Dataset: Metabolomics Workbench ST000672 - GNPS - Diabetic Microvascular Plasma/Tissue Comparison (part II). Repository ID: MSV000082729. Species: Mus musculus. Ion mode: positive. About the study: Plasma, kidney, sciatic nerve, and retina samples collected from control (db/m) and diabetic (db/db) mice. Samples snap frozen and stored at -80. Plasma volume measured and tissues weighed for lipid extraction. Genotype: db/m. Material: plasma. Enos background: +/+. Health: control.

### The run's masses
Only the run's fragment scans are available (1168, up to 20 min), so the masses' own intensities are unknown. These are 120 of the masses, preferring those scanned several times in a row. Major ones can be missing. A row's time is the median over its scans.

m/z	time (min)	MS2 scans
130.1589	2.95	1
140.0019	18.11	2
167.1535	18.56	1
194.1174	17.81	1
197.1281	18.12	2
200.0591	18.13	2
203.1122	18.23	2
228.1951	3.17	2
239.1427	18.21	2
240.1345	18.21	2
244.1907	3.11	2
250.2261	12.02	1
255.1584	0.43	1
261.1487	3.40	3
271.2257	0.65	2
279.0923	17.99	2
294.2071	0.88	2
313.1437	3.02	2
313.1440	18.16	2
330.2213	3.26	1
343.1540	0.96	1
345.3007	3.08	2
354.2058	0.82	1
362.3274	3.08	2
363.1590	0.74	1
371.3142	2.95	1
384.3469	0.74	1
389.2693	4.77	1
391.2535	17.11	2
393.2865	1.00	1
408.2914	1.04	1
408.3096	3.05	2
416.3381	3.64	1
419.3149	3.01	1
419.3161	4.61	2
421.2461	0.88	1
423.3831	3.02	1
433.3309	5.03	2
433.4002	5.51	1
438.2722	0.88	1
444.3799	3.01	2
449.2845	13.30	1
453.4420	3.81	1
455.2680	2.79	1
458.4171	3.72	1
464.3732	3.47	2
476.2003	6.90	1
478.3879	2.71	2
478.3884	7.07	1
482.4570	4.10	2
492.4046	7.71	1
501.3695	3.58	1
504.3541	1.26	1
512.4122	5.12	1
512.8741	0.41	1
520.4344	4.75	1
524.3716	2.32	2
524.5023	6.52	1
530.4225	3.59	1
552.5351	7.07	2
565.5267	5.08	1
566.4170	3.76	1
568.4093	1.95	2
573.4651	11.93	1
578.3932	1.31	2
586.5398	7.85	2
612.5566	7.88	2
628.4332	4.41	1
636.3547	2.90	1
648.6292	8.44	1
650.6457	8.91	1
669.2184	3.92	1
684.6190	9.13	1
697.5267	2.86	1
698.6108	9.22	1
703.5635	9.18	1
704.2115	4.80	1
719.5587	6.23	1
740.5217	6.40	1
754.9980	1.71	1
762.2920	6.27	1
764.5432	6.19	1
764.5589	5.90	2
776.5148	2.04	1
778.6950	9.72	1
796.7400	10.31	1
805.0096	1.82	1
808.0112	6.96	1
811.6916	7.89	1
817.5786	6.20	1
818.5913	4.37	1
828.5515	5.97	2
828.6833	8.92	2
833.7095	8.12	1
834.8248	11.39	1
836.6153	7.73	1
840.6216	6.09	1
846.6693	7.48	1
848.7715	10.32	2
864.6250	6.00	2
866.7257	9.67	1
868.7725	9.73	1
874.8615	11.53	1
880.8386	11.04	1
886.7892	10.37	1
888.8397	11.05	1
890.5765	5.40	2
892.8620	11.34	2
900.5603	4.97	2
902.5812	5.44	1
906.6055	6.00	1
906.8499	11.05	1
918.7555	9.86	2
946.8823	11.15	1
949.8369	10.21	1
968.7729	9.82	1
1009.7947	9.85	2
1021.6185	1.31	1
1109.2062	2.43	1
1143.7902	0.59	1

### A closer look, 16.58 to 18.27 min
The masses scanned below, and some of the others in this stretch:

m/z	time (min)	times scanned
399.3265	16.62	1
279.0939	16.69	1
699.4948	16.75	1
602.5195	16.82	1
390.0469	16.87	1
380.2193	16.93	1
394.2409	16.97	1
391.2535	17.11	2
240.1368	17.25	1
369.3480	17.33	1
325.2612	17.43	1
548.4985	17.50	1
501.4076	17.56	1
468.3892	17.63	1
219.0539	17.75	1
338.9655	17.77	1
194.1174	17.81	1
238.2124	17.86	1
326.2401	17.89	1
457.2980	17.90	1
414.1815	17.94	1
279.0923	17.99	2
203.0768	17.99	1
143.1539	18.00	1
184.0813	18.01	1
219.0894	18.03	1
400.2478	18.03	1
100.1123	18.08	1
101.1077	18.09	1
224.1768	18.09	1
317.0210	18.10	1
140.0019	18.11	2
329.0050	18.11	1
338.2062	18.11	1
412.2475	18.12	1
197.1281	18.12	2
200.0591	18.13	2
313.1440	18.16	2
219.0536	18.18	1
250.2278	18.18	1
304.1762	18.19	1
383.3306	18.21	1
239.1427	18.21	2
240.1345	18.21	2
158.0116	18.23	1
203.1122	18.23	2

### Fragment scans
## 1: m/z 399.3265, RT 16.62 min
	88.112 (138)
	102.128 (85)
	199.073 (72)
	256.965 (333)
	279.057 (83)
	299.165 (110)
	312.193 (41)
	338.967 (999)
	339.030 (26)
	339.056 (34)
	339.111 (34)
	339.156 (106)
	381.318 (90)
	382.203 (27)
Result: Fragments with one fitting formula: 102.128 C6H16N+, 88.112 C5H14N+. No formula scored well. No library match.

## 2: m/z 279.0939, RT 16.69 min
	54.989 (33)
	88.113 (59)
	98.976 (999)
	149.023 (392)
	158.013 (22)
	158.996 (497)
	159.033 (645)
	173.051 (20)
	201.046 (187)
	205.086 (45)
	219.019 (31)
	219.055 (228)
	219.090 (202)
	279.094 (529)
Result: Likely metal adduct ion.

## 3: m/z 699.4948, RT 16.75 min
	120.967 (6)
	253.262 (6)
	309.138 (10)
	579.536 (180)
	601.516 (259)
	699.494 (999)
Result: Losses from the precursor: H3PO4 to 601.516. Tentative formulas, best first: C37H73NaO8P+, score 0.50. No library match.

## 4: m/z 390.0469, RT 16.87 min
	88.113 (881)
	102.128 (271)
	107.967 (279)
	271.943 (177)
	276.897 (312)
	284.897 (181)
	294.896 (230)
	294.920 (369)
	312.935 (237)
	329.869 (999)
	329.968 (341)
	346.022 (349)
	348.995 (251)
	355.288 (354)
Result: Fragments with one fitting formula: 102.128 C6H16N+, 88.113 C5H14N+. No formula scored well. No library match.

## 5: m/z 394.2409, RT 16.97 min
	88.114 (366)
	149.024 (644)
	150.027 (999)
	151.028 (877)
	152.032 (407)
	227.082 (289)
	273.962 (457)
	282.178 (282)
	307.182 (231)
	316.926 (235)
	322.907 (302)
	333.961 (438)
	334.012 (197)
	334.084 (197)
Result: No formula scored well. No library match.

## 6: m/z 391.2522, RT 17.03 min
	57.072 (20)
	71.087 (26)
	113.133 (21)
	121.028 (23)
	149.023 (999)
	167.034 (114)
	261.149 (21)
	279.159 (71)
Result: Tentative formulas, best first: C20H39O5S+, score 0.18. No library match.

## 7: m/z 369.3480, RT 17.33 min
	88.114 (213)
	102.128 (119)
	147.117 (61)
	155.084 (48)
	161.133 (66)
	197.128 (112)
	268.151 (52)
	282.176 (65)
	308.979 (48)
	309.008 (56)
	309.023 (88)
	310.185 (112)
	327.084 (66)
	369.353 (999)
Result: Fragments with one fitting formula: 161.133 C12H17+, 147.117 C11H15+, 102.128 C6H16N+. No formula scored well. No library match.

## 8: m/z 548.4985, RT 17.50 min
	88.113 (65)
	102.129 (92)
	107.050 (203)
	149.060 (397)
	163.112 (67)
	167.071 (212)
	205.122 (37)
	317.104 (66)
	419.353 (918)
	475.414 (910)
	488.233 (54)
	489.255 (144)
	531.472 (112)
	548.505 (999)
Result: Losses from the precursor: NH3 to 531.472. Fragments with one fitting formula: 102.129 C6H16N+, 88.113 C5H14N+. No formula scored well. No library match.

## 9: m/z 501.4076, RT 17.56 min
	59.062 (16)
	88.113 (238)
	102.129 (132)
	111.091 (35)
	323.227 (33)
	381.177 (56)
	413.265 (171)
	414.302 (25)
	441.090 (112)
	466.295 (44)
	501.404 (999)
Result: Fragments with one fitting formula: 102.129 C6H16N+, 88.113 C5H14N+. No formula scored well. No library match.

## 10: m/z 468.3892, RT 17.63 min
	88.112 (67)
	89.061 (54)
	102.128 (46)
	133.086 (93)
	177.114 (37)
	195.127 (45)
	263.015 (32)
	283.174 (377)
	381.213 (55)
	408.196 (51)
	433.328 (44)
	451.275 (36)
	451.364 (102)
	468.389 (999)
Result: Best ion formula, uncertain: C24H54NO7+. The call may need more than this one scan.
Peak formulas, by exact mass: 195.127 C11H17NO2+• | 283.174 C12H27O7+ | 451.364 C24H51O7+ (loss of NH3) | 468.389 precursor
Ranked candidates for C24H50O7 [M+NH4]+: CCCCCCCCCCOCC(C)OCC(C)OCCOCCOCCOCCO (in silico) 0.11 | not listed 0.89

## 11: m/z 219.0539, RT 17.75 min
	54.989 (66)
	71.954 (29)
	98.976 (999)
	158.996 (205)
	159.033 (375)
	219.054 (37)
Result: Likely metal adduct ion.

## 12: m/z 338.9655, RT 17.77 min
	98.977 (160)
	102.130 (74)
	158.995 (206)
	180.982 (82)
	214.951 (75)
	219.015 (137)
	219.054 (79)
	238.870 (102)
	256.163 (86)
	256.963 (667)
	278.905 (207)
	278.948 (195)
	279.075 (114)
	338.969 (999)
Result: Likely inorganic or metal-containing ion.

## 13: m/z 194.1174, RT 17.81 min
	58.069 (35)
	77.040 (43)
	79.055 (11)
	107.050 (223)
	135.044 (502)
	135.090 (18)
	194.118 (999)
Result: Tentatively (4-carboxyphenyl)methyl-trimethylazanium, C[N+](C)(C)Cc1ccc(C(=O)O)cc1 (C11H16NO2, [M]+).
Peak formulas, by exact mass: 107.050 C7H7O+ (loss of C4H9NO) | 135.044 C8H7O2+ (loss of C3H9N) | 194.118 precursor
Ranked candidates for C11H16NO2 [M]+: (4-carboxyphenyl)methyl-trimethylazanium, C[N+](C)(C)Cc1ccc(C(=O)O)cc1 0.56 | (3-carboxyphenyl)methyl-trimethylazanium, C[N+](C)(C)Cc1cccc(C(=O)O)c1 0.06 | not listed 0.38

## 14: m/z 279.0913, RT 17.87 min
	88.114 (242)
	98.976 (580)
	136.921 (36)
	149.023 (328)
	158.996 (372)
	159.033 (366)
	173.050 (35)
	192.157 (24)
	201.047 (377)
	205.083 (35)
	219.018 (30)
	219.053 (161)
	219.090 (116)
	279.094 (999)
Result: Likely metal adduct ion.

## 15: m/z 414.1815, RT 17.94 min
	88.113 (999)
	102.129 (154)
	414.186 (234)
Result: Fragments with one fitting formula: 102.129 C6H16N+, 88.113 C5H14N+. Tentative formulas, best first: C25H24N3O3+, score 0.22. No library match.

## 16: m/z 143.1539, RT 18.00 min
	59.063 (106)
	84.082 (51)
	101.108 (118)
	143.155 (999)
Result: C8H19N2+; most likely C8H18N2 as [M+H]+. No structure assigned. Class: Organonitrogen compounds.
Peak formulas, by exact mass: 84.082 C5H10N+ (loss of C3H9N) | 101.108 C5H13N2+ (loss of C3H6) | 143.155 precursor
Ranked candidates for C8H18N2 [M+H]+: N,N'-di(propan-2-yl)ethene-1,2-diamine, CC(C)NC=CNC(C)C 0.06 | N,N'-di(propan-2-yl)ethanimidamide, CC(=NC(C)C)NC(C)C 0.06 | not listed 0.88

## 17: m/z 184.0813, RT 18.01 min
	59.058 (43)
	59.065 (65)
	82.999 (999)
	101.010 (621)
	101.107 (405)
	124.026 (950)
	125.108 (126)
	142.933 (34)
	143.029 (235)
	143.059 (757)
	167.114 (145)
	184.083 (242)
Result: No formula scored well. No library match.

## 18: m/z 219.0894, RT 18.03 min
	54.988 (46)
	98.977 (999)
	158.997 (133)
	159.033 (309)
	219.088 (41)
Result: Likely metal adduct ion.

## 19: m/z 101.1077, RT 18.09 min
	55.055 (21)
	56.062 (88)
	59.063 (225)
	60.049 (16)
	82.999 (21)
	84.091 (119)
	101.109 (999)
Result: Best ion formula, uncertain: C5H13N2+. Possibly formed in the source.

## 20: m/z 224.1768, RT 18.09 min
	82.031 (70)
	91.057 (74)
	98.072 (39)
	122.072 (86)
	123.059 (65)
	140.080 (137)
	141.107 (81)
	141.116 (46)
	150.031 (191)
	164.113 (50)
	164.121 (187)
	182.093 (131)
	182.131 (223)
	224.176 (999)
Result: Losses from the precursor: C3H6 to 182.131. No formula scored well. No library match.

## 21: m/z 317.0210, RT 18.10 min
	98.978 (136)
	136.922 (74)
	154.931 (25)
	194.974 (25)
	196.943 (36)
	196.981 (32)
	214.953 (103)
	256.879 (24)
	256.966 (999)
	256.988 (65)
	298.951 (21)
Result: Likely inorganic or metal-containing ion.

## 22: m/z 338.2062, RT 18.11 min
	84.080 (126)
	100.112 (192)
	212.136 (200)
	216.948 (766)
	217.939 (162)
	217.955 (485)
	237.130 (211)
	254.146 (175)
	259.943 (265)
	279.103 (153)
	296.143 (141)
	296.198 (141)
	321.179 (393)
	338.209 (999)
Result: Losses from the precursor: NH3 to 321.179. Fragments with one fitting formula: 100.112 C6H14N+, 84.080 C5H10N+. No formula scored well. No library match.

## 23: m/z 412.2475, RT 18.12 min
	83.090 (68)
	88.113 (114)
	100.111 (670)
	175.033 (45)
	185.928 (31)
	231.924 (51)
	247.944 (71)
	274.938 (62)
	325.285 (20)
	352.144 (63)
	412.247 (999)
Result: Fragments with one fitting formula: 100.111 C6H14N+, 88.113 C5H14N+. Tentative formulas, best first: C25H34NO4+, score 0.28; C18H39NO7P+, score 0.08. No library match.

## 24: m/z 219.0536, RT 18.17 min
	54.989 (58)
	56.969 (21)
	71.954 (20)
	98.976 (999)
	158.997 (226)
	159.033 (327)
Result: Likely metal adduct ion.

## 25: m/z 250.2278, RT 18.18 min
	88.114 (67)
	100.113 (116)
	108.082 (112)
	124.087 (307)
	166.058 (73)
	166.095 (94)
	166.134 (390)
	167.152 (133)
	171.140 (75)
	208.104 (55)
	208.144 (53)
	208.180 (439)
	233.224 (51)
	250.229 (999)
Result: Best ion formula, uncertain: C15H28N3+. A better scan would help confirm this.

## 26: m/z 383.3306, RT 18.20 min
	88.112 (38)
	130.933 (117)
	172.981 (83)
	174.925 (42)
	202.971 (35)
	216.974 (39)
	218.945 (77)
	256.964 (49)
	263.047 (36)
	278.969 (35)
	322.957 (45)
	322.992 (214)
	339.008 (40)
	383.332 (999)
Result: Fragments with one fitting formula: 88.112 C5H14N+. No formula scored well. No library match.

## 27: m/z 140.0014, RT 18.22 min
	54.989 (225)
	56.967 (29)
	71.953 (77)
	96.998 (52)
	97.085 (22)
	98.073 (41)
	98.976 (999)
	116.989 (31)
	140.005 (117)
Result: Likely inorganic or metal-containing ion.

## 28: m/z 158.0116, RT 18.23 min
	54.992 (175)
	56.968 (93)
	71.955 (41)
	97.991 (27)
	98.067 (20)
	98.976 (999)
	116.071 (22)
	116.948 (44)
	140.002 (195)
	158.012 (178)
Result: Likely inorganic or metal-containing ion.

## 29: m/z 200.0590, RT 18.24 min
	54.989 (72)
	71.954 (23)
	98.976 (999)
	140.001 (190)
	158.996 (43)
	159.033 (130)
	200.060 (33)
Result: Reads as calcium adduct ion (CaC7H14NO3+).

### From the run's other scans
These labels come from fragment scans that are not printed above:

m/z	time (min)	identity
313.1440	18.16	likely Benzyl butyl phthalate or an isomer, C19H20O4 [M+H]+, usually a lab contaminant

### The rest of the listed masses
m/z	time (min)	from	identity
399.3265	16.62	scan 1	unknown
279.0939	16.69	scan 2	probably a metal adduct ion
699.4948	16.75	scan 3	unknown
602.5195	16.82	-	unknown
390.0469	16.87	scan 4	unknown
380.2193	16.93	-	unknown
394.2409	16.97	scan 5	unknown
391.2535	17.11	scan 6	unknown
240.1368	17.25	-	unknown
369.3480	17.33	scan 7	unknown
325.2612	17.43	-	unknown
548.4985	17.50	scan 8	unknown
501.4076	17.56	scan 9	unknown
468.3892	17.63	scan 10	tentatively C24H54NO7+
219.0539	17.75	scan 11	probably a metal adduct ion
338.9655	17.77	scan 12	probably an inorganic or metal-containing ion
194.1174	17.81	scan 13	tentatively (4-carboxyphenyl)methyl-trimethylazanium, C11H16NO2 [M]+, usually a lab contaminant
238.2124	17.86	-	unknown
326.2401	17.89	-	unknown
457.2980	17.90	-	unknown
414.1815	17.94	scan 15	unknown
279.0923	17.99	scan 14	probably a metal adduct ion
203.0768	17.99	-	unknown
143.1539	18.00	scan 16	probably C8H18N2 [M+H]+
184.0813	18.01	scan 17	unknown
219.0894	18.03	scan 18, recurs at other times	probably a metal adduct ion (perhaps background, or a peak's tail)
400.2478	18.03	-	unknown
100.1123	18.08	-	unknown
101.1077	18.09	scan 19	tentatively C5H13N2+
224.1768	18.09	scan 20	unknown
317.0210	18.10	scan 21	probably an inorganic or metal-containing ion
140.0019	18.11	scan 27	probably an inorganic or metal-containing ion
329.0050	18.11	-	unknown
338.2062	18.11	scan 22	unknown
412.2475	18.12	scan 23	unknown
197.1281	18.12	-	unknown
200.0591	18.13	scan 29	probably a calcium adduct ion
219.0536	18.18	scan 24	probably a metal adduct ion
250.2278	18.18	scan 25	tentatively C15H28N3+
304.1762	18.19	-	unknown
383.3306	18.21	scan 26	unknown
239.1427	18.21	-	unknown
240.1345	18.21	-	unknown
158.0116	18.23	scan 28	probably an inorganic or metal-containing ion
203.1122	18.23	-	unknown